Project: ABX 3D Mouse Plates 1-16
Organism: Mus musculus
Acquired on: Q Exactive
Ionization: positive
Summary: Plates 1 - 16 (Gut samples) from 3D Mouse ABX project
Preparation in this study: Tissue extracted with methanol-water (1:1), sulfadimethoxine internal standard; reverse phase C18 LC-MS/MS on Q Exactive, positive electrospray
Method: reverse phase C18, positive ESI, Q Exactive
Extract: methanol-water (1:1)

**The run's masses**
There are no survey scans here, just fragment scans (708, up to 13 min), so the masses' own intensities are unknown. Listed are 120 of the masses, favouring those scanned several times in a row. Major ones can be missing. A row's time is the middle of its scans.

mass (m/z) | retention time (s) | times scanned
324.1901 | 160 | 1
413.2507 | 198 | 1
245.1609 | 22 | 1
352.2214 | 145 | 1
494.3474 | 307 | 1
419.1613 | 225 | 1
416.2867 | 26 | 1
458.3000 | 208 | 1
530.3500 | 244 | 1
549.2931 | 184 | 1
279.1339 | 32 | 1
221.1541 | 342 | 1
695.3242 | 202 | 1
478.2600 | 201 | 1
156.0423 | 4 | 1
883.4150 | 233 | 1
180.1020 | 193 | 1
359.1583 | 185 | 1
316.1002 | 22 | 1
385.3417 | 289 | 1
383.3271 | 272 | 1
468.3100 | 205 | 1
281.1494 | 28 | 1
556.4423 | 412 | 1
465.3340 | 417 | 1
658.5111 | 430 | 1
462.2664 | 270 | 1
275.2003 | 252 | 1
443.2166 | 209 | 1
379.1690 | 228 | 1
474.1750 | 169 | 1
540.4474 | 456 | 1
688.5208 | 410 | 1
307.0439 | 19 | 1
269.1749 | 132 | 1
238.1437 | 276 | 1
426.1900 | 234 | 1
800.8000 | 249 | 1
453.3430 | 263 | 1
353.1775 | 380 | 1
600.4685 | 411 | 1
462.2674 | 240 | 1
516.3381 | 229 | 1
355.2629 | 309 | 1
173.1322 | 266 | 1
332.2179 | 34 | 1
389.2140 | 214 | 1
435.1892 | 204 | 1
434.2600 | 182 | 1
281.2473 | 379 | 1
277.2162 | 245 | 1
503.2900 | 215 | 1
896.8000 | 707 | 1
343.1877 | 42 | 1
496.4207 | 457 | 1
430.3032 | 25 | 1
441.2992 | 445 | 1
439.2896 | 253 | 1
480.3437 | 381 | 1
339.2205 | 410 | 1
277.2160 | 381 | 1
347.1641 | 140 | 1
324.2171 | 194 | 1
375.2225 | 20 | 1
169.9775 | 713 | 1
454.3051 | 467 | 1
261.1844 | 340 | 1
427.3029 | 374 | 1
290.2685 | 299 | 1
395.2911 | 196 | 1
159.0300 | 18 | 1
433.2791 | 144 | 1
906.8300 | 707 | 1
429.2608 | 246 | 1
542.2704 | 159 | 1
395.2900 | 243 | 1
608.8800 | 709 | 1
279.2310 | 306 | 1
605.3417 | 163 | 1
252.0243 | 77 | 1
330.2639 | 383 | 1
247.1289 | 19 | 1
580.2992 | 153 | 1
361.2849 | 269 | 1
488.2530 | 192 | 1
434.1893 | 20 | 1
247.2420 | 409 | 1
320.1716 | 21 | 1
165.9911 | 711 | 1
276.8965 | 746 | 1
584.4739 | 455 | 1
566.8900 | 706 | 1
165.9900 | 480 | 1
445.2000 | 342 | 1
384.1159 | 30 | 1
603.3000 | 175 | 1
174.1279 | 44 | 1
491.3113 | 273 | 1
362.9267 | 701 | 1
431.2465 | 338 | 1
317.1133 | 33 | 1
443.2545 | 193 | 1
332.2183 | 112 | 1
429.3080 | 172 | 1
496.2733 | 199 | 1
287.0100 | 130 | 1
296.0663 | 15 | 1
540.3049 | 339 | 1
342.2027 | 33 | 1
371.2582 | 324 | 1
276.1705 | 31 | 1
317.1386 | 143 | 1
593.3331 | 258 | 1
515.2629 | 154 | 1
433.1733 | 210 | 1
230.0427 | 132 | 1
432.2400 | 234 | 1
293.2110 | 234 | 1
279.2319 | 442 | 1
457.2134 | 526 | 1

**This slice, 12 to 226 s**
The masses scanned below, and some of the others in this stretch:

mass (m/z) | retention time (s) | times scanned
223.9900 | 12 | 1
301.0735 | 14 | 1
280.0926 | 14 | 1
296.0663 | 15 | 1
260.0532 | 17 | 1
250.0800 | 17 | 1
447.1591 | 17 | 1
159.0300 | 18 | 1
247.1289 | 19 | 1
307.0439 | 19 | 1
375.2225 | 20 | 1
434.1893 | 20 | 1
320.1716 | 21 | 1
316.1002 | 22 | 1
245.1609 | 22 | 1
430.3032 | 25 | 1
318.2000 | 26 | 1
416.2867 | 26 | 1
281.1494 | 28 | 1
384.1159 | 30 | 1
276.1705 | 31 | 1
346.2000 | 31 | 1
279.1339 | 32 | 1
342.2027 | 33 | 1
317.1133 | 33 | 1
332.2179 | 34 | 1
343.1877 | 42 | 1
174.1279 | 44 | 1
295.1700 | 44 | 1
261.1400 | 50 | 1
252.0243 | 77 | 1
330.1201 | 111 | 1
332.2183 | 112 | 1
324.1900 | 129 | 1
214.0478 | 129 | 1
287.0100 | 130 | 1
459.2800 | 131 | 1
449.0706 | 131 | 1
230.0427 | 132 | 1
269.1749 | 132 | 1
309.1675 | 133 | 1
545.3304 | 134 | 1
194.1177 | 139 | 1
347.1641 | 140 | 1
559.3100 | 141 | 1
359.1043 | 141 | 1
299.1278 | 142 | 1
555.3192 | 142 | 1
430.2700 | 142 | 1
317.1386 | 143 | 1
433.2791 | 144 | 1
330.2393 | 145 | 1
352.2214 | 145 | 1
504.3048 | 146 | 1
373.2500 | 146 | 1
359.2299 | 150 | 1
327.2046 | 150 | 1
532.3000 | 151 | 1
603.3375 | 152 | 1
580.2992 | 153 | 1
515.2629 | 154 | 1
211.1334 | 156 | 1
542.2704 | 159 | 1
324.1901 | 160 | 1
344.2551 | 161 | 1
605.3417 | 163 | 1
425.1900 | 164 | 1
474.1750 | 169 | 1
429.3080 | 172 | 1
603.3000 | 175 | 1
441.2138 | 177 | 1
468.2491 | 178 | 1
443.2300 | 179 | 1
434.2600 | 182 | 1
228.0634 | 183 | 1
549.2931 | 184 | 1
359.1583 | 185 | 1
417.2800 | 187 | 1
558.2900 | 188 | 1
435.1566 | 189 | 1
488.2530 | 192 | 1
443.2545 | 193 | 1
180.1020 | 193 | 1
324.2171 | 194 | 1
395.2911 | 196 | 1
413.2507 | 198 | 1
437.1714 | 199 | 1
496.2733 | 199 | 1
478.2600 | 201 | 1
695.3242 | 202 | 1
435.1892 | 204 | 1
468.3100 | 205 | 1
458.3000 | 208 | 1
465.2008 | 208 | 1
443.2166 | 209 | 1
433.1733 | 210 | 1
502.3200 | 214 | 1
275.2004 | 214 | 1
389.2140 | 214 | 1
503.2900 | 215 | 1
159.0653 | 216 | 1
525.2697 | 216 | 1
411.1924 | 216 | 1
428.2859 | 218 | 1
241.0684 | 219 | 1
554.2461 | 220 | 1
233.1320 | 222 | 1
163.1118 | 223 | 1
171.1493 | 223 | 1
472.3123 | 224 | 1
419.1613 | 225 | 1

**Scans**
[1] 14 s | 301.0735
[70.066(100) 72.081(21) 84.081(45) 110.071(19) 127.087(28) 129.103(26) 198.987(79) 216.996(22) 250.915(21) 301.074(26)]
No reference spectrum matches. No formula scored well. Small ions: 110.071 C5H8N3+, 84.081 C5H10N+, 72.081 C4H10N+, 70.066 C4H8N+.

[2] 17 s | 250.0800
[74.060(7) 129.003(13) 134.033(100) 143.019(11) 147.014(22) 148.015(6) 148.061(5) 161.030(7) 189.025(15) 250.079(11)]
Tentatively Deoxycytidine, N=c1ccn(C2CC(O)C(CO)O2)c(O)n1 or a related isomer (C9H13N3O4, [M+Na]+).
Peak formulas, by exact mass: 250.079 = precursor; 148.061 = C5H10NO4+; 134.033 = C4H5N3NaO+; 74.060 = C3H8NO+
Candidates for C9H13N3O4 [M+Na]+, with the chance of each: Deoxycytidine, N=c1ccn(C2CC(O)C(CO)O2)c(O)n1 (50%); CC1OC(n2ccc(N)nc2=O)C(O)C1O (5%); none of these (45%)

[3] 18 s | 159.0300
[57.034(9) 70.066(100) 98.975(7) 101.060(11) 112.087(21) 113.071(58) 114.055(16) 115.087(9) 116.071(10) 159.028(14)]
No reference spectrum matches. No formula scored well. Small ions: 57.034 C3H5O+.

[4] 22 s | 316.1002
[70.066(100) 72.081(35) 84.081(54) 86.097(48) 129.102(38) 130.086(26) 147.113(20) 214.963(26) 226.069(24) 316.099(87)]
Tentatively N-Acetylmuramic Acid, CC(=O)NC1C(O)OC(CO)C(O)C1OC(C)C(=O)O or a related isomer (C11H19NO8, [M+Na]+). This scan alone may not settle the call.
Peak formulas, by exact mass: 316.099 = precursor; 226.069 = C8H13NNaO5+; 130.086 = C6H12NO2+; 86.097 = C5H12N+; 84.081 = C5H10N+; 72.081 = C4H10N+; 70.066 = C4H8N+
Candidates for C11H19NO8 [M+Na]+, with the chance of each: N-Acetylmuramic Acid, CC(=O)NC1C(O)OC(CO)C(O)C1OC(C)C(=O)O (47%); CC(=O)NC(C=O)C(OCCC(=O)O)C(O)C(O)CO (5%); none of these (48%)

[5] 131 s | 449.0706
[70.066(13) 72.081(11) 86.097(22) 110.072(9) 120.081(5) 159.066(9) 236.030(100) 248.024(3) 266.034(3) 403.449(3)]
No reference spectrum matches. Ranked ion formulas (unconfirmed): C14H18N4O11P+ 0.37. Small ions: 120.081 C8H10N+, 86.097 C5H12N+, 72.081 C4H10N+, 70.066 C4H8N+.

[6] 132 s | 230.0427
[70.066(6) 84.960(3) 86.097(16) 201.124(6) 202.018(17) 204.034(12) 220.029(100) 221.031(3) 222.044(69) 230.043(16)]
Best ion formula, uncertain: C10H9NNaO4+. Another ion of the same compound would help confirm this. Some main peaks are unassigned, so the spectrum may be mixed.

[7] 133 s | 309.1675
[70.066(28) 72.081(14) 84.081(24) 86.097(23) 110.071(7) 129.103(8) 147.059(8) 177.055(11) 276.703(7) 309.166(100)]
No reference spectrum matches. Ranked ion formulas (unconfirmed): C13H21N6O3+ 0.15. Small ions: 129.103 C6H13N2O+, 110.071 C5H8N3+, 86.097 C5H12N+, 84.081 C5H10N+, 72.081 C4H10N+, 70.066 C4H8N+.

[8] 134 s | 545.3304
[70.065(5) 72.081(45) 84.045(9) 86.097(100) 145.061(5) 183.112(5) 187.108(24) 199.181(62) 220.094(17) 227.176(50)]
Best ion formula, uncertain: C24H45N6O8+.
Peak formulas, by exact mass: 227.176 = C12H23N2O2+; 220.094 = C7H14N3O5+; 199.181 = C11H23N2O+; 187.108 = C8H15N2O3+; 183.112 = C9H15N2O2+; 145.061 = C5H9N2O3+; 86.097 = C5H12N+; 84.045 = C4H6NO+; 72.081 = C4H10N+; 70.065 = C4H8N+

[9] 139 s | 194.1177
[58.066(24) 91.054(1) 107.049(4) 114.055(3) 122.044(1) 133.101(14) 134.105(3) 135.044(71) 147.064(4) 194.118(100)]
[M]+ of C11H16NO2; best candidate, uncertain: (4-carboxyphenyl)methyl-trimethylazanium, C[N+](C)(C)Cc1ccc(C(=O)O)cc1.
Peak formulas, by exact mass: 194.118 = precursor; 135.044 = C8H7O2+; 133.101 = C10H13+; 107.049 = C7H7O+; 58.066 = C3H8N+
Candidates for C11H16NO2 [M]+, with the chance of each: (4-carboxyphenyl)methyl-trimethylazanium, C[N+](C)(C)Cc1ccc(C(=O)O)cc1 (55%); (3-carboxyphenyl)methyl-trimethylazanium, C[N+](C)(C)Cc1cccc(C(=O)O)c1 (6%); none of these (39%)

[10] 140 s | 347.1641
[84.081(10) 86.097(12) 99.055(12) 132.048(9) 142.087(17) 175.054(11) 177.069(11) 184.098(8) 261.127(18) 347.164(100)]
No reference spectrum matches. Ranked ion formulas (unconfirmed): C15H27N2O5S+ 0.24. Small ions: 142.087 C7H12NO2+, 99.055 C4H7N2O+, 86.097 C5H12N+, 84.081 C5H10N+.

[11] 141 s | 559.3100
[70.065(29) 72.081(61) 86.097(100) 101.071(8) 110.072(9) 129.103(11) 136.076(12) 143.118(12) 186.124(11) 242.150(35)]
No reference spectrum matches. Ranked ion formulas (unconfirmed): C24H43N6O9+ 0.51. Top candidate: [M+H]+ of C24H42N6O9. Under C24H43N6O9+: assigned product ions: 242.150 C11H20N3O3+, 186.124 C8H16N3O2+, 143.118 C7H15N2O+, 136.076 C8H10NO+, 129.103 C6H13N2O+, 110.072 C5H8N3+, 101.071 C4H9N2O+, 86.097 C5H12N+, 72.081 C4H10N+, 70.065 C4H8N+.

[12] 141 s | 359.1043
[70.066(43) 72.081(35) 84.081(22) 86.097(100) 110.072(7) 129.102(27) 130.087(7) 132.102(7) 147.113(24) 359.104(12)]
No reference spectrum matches. Ranked ion formulas (unconfirmed): C18H16FN2O5+ 0.10. Small ions: 147.113 C6H15N2O2+, 130.087 C6H12NO2+, 129.102 C6H13N2O+, 86.097 C5H12N+, 84.081 C5H10N+, 72.081 C4H10N+, 70.066 C4H8N+.

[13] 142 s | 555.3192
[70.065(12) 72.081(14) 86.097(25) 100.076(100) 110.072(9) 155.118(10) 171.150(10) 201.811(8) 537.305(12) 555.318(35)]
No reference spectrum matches. Ranked ion formulas (unconfirmed): C30H43N4O6+ 0.12. Small ions: 171.150 C9H19N2O+, 155.118 C8H15N2O+, 110.072 C5H8N3+, 100.076 C5H10NO+, 86.097 C5H12N+, 72.081 C4H10N+, 70.065 C4H8N+.

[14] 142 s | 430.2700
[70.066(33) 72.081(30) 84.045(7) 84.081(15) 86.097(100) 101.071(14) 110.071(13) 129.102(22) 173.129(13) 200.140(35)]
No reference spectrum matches. Ranked ion formulas (unconfirmed): C24H36N3O4+ 0.41. Small ions: 173.129 C8H17N2O2+, 129.102 C6H13N2O+, 110.071 C5H8N3+, 101.071 C4H9N2O+, 86.097 C5H12N+, 84.081 C5H10N+, 84.045 C4H6NO+, 72.081 C4H10N+, 70.066 C4H8N+.

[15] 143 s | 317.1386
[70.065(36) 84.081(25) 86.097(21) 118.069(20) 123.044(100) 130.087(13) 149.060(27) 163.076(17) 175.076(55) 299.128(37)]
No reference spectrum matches. Ranked ion formulas (unconfirmed): C12H22N4O4P+ 0.08. Losses from the precursor: H2O to 299.128. Small ions: 130.087 C6H12NO2+, 123.044 C7H7O2+, 86.097 C5H12N+, 84.081 C5H10N+, 70.065 C4H8N+.

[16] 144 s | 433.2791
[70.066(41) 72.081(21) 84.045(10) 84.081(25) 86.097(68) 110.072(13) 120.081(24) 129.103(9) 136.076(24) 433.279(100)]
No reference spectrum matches. No formula scored well. Small ions: 136.076 C8H10NO+, 129.103 C6H13N2O+, 120.081 C8H10N+, 86.097 C5H12N+, 84.081 C5H10N+, 84.045 C4H6NO+, 72.081 C4H10N+, 70.066 C4H8N+.

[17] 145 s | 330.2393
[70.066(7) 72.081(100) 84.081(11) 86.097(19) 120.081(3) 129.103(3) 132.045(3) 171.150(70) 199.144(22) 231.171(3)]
Likely formula C16H31N3O4 ([M+H]+, ion C16H32N3O4+).
Peak formulas, by exact mass: 199.144 = C10H19N2O2+; 171.150 = C9H19N2O+; 86.097 = C5H12N+; 84.081 = C5H10N+; 72.081 = C4H10N+; 70.066 = C4H8N+
Candidates for C16H31N3O4 [M+H]+, with the chance of each: Val-Val-Leu, CC(C)CC(NC(=O)C(NC(=O)C(N)C(C)C)C(C)C)C(=O)O (29%); Val-Val-Ile, CCC(C)C(NC(=O)C(NC(=O)C(N)C(C)C)C(C)C)C(=O)O (18%); none of these (53%)

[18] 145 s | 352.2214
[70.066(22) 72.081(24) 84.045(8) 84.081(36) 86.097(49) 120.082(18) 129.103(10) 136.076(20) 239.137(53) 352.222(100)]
Comes out with scan 17, and the two masses fit one molecule, C16H31N3O4, as [M+H]+ there and [M+Na]+ here. So this ion is probably C16H31N3NaO4+.
Peak formulas, by exact mass: 352.222 = precursor; 239.137 = C10H20N2NaO3+; 136.076 = C8H10NO+; 129.103 = C6H13N2O+; 120.082 = C8H10N+; 86.097 = C5H12N+; 84.081 = C5H10N+; 84.045 = C4H6NO+; 72.081 = C4H10N+; 70.066 = C4H8N+

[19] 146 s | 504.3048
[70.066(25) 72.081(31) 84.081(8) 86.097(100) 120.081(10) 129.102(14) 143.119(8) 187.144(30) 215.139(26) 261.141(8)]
Best ion formula, uncertain: C23H48NNaO7P+. This spectrum alone may not be enough to confirm it.
Peak formulas, by exact mass: 120.081 = C8H10N+; 86.097 = C5H12N+; 84.081 = C5H10N+; 72.081 = C4H10N+; 70.066 = C4H8N+

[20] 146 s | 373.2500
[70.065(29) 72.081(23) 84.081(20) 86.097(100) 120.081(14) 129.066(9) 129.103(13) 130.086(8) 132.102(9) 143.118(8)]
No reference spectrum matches. Ranked ion formulas (unconfirmed): C22H33N2O3+ 0.15. Small ions: 143.118 C7H15N2O+, 132.102 C6H14NO2+, 129.103 C6H13N2O+, 129.066 C5H9N2O2+, 120.081 C8H10N+, 86.097 C5H12N+, 84.081 C5H10N+, 72.081 C4H10N+, 70.065 C4H8N+.

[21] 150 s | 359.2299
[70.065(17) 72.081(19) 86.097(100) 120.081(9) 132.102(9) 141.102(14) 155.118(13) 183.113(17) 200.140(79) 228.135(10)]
Tentatively Asn-Ile-Leu, CCC(C)C(NC(=O)C(N)CC(N)=O)C(=O)NC(CC(C)C)C(=O)O or a related isomer (C16H30N4O5, [M+H]+). Likely class: Polypeptides.
Peak formulas, by exact mass: 228.135 = C10H18N3O3+; 200.140 = C9H18N3O2+; 183.113 = C9H15N2O2+; 155.118 = C8H15N2O+; 141.102 = C7H13N2O+; 132.102 = C6H14NO2+; 120.081 = C8H10N+; 86.097 = C5H12N+; 72.081 = C4H10N+; 70.065 = C4H8N+

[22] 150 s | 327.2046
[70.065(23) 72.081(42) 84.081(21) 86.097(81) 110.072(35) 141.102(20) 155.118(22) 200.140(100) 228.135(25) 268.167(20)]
Best ion formula, uncertain: C15H27N4O4+. May be an in-source fragment.
Peak formulas, by exact mass: 268.167 = C13H22N3O3+; 228.135 = C10H18N3O3+; 200.140 = C9H18N3O2+; 155.118 = C8H15N2O+; 141.102 = C7H13N2O+; 110.072 = C5H8N3+; 86.097 = C5H12N+; 84.081 = C5H10N+; 72.081 = C4H10N+; 70.065 = C4H8N+

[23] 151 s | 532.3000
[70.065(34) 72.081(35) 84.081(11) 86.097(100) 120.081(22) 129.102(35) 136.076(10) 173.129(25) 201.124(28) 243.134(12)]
Best ion formula, uncertain: C23H42N5O9+. This scan alone may not settle the call.
Peak formulas, by exact mass: 243.134 = C11H19N2O4+; 201.124 = C9H17N2O3+; 173.129 = C8H17N2O2+; 136.076 = C8H10NO+; 129.102 = C6H13N2O+; 120.081 = C8H10N+; 86.097 = C5H12N+; 84.081 = C5H10N+; 72.081 = C4H10N+; 70.065 = C4H8N+

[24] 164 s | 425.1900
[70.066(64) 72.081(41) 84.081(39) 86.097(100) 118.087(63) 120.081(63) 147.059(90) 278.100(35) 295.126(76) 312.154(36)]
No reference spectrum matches. Ranked ion formulas (unconfirmed): C24H29N2O3S+ 0.35. Small ions: 120.081 C8H10N+, 118.087 C5H12NO2+, 86.097 C5H12N+, 84.081 C5H10N+, 72.081 C4H10N+, 70.066 C4H8N+.

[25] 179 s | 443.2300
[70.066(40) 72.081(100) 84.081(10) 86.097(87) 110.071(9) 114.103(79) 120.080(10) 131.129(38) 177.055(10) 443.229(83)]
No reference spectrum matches. Ranked ion formulas (unconfirmed): C23H31N4O5+ 0.11. Small ions: 131.129 C5H15N4+, 120.080 C8H10N+, 114.103 C5H12N3+, 110.071 C5H8N3+, 86.097 C5H12N+, 84.081 C5H10N+, 72.081 C4H10N+, 70.066 C4H8N+.

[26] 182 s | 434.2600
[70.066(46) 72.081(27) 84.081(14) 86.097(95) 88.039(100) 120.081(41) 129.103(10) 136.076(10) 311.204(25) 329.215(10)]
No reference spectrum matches. No formula scored well. Small ions: 136.076 C8H10NO+, 129.103 C6H13N2O+, 120.081 C8H10N+, 88.039 C3H6NO2+, 86.097 C5H12N+, 84.081 C5H10N+, 72.081 C4H10N+, 70.066 C4H8N+.

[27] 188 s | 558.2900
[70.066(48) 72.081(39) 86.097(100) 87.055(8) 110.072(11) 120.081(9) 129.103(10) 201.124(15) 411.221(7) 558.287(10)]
Best ion formula, uncertain: C26H41N5NaO7+. Another ion of the same compound would help confirm this.
Peak formulas, by exact mass: 558.287 = precursor; 411.221 = C17H32N4NaO6+; 129.103 = C6H13N2O+; 120.081 = C8H10N+; 110.072 = C5H8N3+; 87.055 = C3H7N2O+; 86.097 = C5H12N+; 72.081 = C4H10N+; 70.066 = C4H8N+

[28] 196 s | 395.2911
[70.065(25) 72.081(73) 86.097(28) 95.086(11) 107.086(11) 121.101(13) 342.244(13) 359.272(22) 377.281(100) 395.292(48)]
Likely formula C22H38N2O4 ([M+H]+, ion C22H39N2O4+).
Peak formulas, by exact mass: 395.292 = precursor; 377.281 = C22H37N2O3+; 342.244 = C22H32NO2+; 121.101 = C9H13+; 107.086 = C8H11+; 95.086 = C7H11+; 86.097 = C5H12N+; 72.081 = C4H10N+; 70.065 = C4H8N+

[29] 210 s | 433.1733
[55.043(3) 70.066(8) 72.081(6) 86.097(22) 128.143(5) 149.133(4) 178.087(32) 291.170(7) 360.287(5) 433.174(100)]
Best ion formula, uncertain: C23H26N2NaO5+. This scan alone may not settle the call.
Peak formulas, by exact mass: 433.174 = precursor; 178.087 = C10H12NO2+; 149.133 = C11H17+; 86.097 = C5H12N+; 72.081 = C4H10N+; 70.066 = C4H8N+

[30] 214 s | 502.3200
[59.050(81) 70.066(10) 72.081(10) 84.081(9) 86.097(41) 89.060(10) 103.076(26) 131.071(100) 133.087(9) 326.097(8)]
Best ion formula, uncertain: C22H48NO11+.
Peak formulas, by exact mass: 131.071 = C6H11O3+; 103.076 = C5H11O2+; 89.060 = C4H9O2+; 59.050 = C3H7O+

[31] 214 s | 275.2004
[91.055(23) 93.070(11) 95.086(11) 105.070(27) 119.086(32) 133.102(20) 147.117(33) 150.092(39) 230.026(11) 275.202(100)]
Composition C18H27O2+; not identified further.
Peak formulas, by exact mass: 275.202 = precursor; 147.117 = C11H15+; 133.102 = C10H13+; 119.086 = C9H11+; 105.070 = C8H9+; 95.086 = C7H11+; 93.070 = C7H9+; 91.055 = C7H7+

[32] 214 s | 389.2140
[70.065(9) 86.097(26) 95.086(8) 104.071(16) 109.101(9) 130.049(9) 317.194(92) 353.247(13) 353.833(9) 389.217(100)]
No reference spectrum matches. No formula scored well. Small ions: 109.101 C8H13+, 104.071 C4H10NO2+, 95.086 C7H11+, 86.097 C5H12N+, 70.065 C4H8N+.

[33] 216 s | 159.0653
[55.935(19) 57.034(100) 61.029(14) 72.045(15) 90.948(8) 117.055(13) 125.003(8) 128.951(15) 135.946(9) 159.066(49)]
Best ion formula, uncertain: C7H11O4+. May be an in-source fragment.
Peak formulas, by exact mass: 159.066 = precursor; 117.055 = C5H9O3+; 61.029 = C2H5O2+; 57.034 = C3H5O+

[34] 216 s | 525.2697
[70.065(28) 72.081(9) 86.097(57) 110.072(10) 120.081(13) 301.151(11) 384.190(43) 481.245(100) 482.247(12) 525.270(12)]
Best ion formula, uncertain: C26H38N4NaO6+.
Peak formulas, by exact mass: 525.270 = precursor; 384.190 = C19H27N3NaO4+; 120.081 = C8H10N+; 110.072 = C5H8N3+; 86.097 = C5H12N+; 72.081 = C4H10N+; 70.065 = C4H8N+

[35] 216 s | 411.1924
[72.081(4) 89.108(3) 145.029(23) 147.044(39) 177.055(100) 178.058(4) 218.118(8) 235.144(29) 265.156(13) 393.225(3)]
[M+H]+ of C23H26N2O5, probably COc1cc(C=CC(=O)NCCCCNC(=O)C=Cc2ccc(O)cc2)ccc1O.
Peak formulas, by exact mass: 265.156 = C14H21N2O3+; 235.144 = C13H19N2O2+ (piece *NCCCCNC(=O)C=Cc1ccc(O)cc1); 218.118 = C13H16NO2+ (piece *CCCCNC(=O)C=Cc1ccc(O)cc1); 177.055 = C10H9O3+ feruloyl acylium; 147.044 = C9H7O2+ coumaroyl acylium; 145.029 = C9H5O2+
Candidates for C23H26N2O5 [M+H]+, with the chance of each: COc1cc(C=CC(=O)NCCCCNC(=O)C=Cc2ccc(O)cc2)ccc1O (72%); Coumaroyl feruloylputrescine, COc1cc(C=CC(=O)N(CCCCN)C(=O)C=Cc2ccc(O)cc2)ccc1O (4%); none of these (24%)

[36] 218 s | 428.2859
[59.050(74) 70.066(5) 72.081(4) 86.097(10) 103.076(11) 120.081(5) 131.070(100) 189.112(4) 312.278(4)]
Likely formula C19H38O9 ([M+NH4]+, ion C19H42NO9+).
Peak formulas, by exact mass: 189.112 = C9H17O4+; 131.070 = C6H11O3+; 103.076 = C5H11O2+; 59.050 = C3H7O+

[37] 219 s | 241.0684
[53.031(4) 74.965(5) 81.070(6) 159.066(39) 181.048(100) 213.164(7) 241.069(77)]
[M+Na]+ of C9H14O6; best candidate, uncertain: triacetin, CC(=O)OCC(COC(C)=O)OC(C)=O.
Peak formulas, by exact mass: 241.069 = precursor; 181.048 = C7H10NaO4+; 159.066 = C7H11O4+; 81.070 = C6H9+
Candidates for C9H14O6 [M+Na]+, with the chance of each: triacetin, CC(=O)OCC(COC(C)=O)OC(C)=O (63%); none of these (37%)

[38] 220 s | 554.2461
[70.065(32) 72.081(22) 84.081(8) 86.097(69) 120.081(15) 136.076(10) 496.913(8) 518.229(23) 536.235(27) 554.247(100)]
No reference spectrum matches. No formula scored well. Losses from the precursor: H2O to 536.235. Small ions: 136.076 C8H10NO+, 120.081 C8H10N+, 86.097 C5H12N+, 84.081 C5H10N+, 72.081 C4H10N+, 70.065 C4H8N+.

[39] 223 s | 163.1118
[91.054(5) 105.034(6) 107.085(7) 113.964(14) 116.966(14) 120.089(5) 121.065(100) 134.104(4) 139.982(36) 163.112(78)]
Likely formula C11H14O ([M+H]+, ion C11H15O+).
Peak formulas, by exact mass: 163.112 = precursor; 121.065 = C8H9O+; 107.085 = C8H11+; 105.034 = C7H5O+; 91.054 = C7H7+
Candidates for C11H14O [M+H]+, with the chance of each: 4'-Isopropylacetophenone, CC(=O)c1ccc(C(C)C)cc1 (44%); none of these (56%)

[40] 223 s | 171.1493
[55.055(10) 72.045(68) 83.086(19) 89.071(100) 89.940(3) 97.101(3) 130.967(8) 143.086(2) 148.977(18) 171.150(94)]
Likely formula C9H18N2O ([M+H]+, ion C9H19N2O+).
Peak formulas, by exact mass: 171.150 = precursor; 89.071 = C3H9N2O+; 83.086 = C6H11+; 72.045 = C3H6NO+; 55.055 = C4H7+
Candidates for C9H18N2O [M+H]+, with the chance of each: 3-Cyclohexyl-1,1-dimethylurea, CN(C)C(=O)NC1CCCCC1 (28%); none of these (72%)

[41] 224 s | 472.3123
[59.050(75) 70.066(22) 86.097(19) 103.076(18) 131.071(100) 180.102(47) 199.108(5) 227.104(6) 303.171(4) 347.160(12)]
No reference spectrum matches. No formula scored well. Small ions: 131.071 C6H11O3+, 103.076 C5H11O2+, 86.097 C5H12N+, 70.066 C4H8N+, 59.050 C3H7O+.

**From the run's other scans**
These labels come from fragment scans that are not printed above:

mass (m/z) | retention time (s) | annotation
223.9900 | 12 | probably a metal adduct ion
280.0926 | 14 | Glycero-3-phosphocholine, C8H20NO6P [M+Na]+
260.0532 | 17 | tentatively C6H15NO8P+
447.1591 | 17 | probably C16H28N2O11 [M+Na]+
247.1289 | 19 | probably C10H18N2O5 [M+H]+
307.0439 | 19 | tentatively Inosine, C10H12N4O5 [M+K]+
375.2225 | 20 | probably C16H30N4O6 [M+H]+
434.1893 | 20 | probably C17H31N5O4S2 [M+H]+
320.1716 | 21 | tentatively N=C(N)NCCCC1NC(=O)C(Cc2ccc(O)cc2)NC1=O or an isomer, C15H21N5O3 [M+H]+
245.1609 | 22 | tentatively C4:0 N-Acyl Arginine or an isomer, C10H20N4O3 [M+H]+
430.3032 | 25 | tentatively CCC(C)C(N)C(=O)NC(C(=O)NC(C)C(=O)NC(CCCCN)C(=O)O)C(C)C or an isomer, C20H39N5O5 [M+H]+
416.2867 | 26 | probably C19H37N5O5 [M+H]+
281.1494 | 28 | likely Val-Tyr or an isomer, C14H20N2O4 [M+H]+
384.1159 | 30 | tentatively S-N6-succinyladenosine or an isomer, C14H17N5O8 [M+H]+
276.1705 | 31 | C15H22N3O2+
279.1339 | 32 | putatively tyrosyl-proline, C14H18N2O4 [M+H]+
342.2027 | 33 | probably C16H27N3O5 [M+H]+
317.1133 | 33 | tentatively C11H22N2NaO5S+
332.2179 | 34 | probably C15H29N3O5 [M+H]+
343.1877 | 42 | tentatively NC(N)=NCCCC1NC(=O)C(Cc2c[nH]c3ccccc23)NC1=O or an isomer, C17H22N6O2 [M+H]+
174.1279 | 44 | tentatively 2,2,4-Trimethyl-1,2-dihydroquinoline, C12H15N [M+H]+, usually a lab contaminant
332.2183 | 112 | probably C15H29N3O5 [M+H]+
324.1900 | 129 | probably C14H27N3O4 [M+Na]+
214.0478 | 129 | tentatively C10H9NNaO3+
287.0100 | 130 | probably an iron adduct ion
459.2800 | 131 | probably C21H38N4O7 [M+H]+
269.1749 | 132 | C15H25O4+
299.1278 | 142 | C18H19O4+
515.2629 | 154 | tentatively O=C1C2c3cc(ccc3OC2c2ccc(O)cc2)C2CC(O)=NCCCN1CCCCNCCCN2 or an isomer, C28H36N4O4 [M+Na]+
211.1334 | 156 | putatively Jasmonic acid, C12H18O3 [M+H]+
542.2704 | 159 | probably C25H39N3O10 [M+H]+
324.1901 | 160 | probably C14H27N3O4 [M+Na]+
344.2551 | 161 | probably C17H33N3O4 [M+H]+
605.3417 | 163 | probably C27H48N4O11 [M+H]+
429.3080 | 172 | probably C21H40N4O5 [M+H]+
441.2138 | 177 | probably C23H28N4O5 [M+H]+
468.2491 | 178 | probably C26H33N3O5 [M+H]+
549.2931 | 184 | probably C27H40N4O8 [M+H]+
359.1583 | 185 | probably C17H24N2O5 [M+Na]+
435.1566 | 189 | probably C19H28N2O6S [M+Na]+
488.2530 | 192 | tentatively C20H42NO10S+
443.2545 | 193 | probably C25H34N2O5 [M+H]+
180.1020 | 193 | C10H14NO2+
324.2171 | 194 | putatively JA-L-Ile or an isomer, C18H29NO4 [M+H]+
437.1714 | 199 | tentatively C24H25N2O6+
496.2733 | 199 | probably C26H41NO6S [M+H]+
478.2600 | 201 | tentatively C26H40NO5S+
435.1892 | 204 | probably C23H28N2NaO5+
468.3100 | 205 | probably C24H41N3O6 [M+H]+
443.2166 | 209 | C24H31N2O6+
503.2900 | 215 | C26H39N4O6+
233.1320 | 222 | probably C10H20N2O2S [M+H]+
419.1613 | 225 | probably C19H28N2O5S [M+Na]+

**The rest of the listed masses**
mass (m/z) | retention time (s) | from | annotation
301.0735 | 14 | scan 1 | unlabelled
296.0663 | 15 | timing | probably [M+K]+ of the molecule that gives 280.0926 (Glycero-3-phosphocholine)
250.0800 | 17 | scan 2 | tentatively Deoxycytidine or an isomer, C9H13N3O4 [M+Na]+
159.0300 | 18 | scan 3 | unlabelled
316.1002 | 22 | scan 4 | tentatively N-Acetylmuramic Acid or an isomer, C11H19NO8 [M+Na]+
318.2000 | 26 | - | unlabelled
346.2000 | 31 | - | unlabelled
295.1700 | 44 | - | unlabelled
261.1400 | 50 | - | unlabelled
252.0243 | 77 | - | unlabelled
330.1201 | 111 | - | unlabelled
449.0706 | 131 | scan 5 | unlabelled
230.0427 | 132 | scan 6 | tentatively C10H9NNaO4+ (the spectrum may be mixed)
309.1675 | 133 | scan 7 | unlabelled
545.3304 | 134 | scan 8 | tentatively C24H45N6O8+
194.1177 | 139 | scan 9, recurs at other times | tentatively (4-carboxyphenyl)methyl-trimethylazanium, C11H16NO2 [M]+, usually a lab contaminant (perhaps background, or a peak's tail)
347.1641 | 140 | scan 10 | unlabelled
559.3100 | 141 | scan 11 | unlabelled
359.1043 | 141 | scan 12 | unlabelled
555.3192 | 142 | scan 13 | unlabelled
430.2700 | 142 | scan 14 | unlabelled
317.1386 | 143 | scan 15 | unlabelled
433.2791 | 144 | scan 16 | unlabelled
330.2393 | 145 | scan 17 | probably C16H31N3O4 [M+H]+
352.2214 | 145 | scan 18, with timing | probably [M+Na]+ of the molecule that gives 330.2393 (C16H31N3O4)
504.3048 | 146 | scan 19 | tentatively C23H48NNaO7P+
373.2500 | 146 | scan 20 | unlabelled
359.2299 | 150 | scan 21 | tentatively Asn-Ile-Leu or an isomer, C16H30N4O5 [M+H]+
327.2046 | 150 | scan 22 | tentatively C15H27N4O4+
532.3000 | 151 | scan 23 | tentatively C23H42N5O9+
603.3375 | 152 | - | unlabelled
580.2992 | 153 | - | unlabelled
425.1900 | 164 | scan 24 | unlabelled
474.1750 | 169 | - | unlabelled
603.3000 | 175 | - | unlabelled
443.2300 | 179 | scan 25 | unlabelled
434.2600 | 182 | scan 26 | unlabelled
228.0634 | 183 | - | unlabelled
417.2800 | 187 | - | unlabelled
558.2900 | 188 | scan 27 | tentatively C26H41N5NaO7+
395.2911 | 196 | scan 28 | probably C22H38N2O4 [M+H]+
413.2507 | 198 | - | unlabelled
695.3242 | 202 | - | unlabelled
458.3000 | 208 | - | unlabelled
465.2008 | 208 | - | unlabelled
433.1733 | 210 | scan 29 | tentatively C23H26N2NaO5+
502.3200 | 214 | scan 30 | tentatively C22H48NO11+
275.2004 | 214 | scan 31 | C18H27O2+
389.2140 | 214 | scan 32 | unlabelled
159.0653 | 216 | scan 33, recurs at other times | tentatively C7H11O4+ (perhaps background, or a peak's tail)
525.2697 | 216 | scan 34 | tentatively C26H38N4NaO6+
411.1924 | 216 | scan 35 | likely COc1cc(C=CC(=O)NCCCCNC(=O)C=Cc2ccc(O)cc2)ccc1O, C23H26N2O5 [M+H]+
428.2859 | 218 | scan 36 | probably C19H38O9 [M+NH4]+
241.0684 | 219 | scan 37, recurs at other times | tentatively triacetin, C9H14O6 [M+Na]+ (perhaps background, or a peak's tail)
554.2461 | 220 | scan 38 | unlabelled
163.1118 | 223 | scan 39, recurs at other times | probably C11H14O [M+H]+ (perhaps background, or a peak's tail)
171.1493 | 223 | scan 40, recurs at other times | probably C9H18N2O [M+H]+ (perhaps background, or a peak's tail)
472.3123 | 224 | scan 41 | unlabelled

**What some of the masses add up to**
- At 14 s, 2 masses probably come from one molecule, Glycero-3-phosphocholine (C8H20NO6P): 280.0926 [M+Na]+ and 296.0663 [M+K]+.
- At 145 s, 2 masses probably come from one molecule, C16H31N3O4: 330.2393 [M+H]+ and 352.2214 [M+Na]+.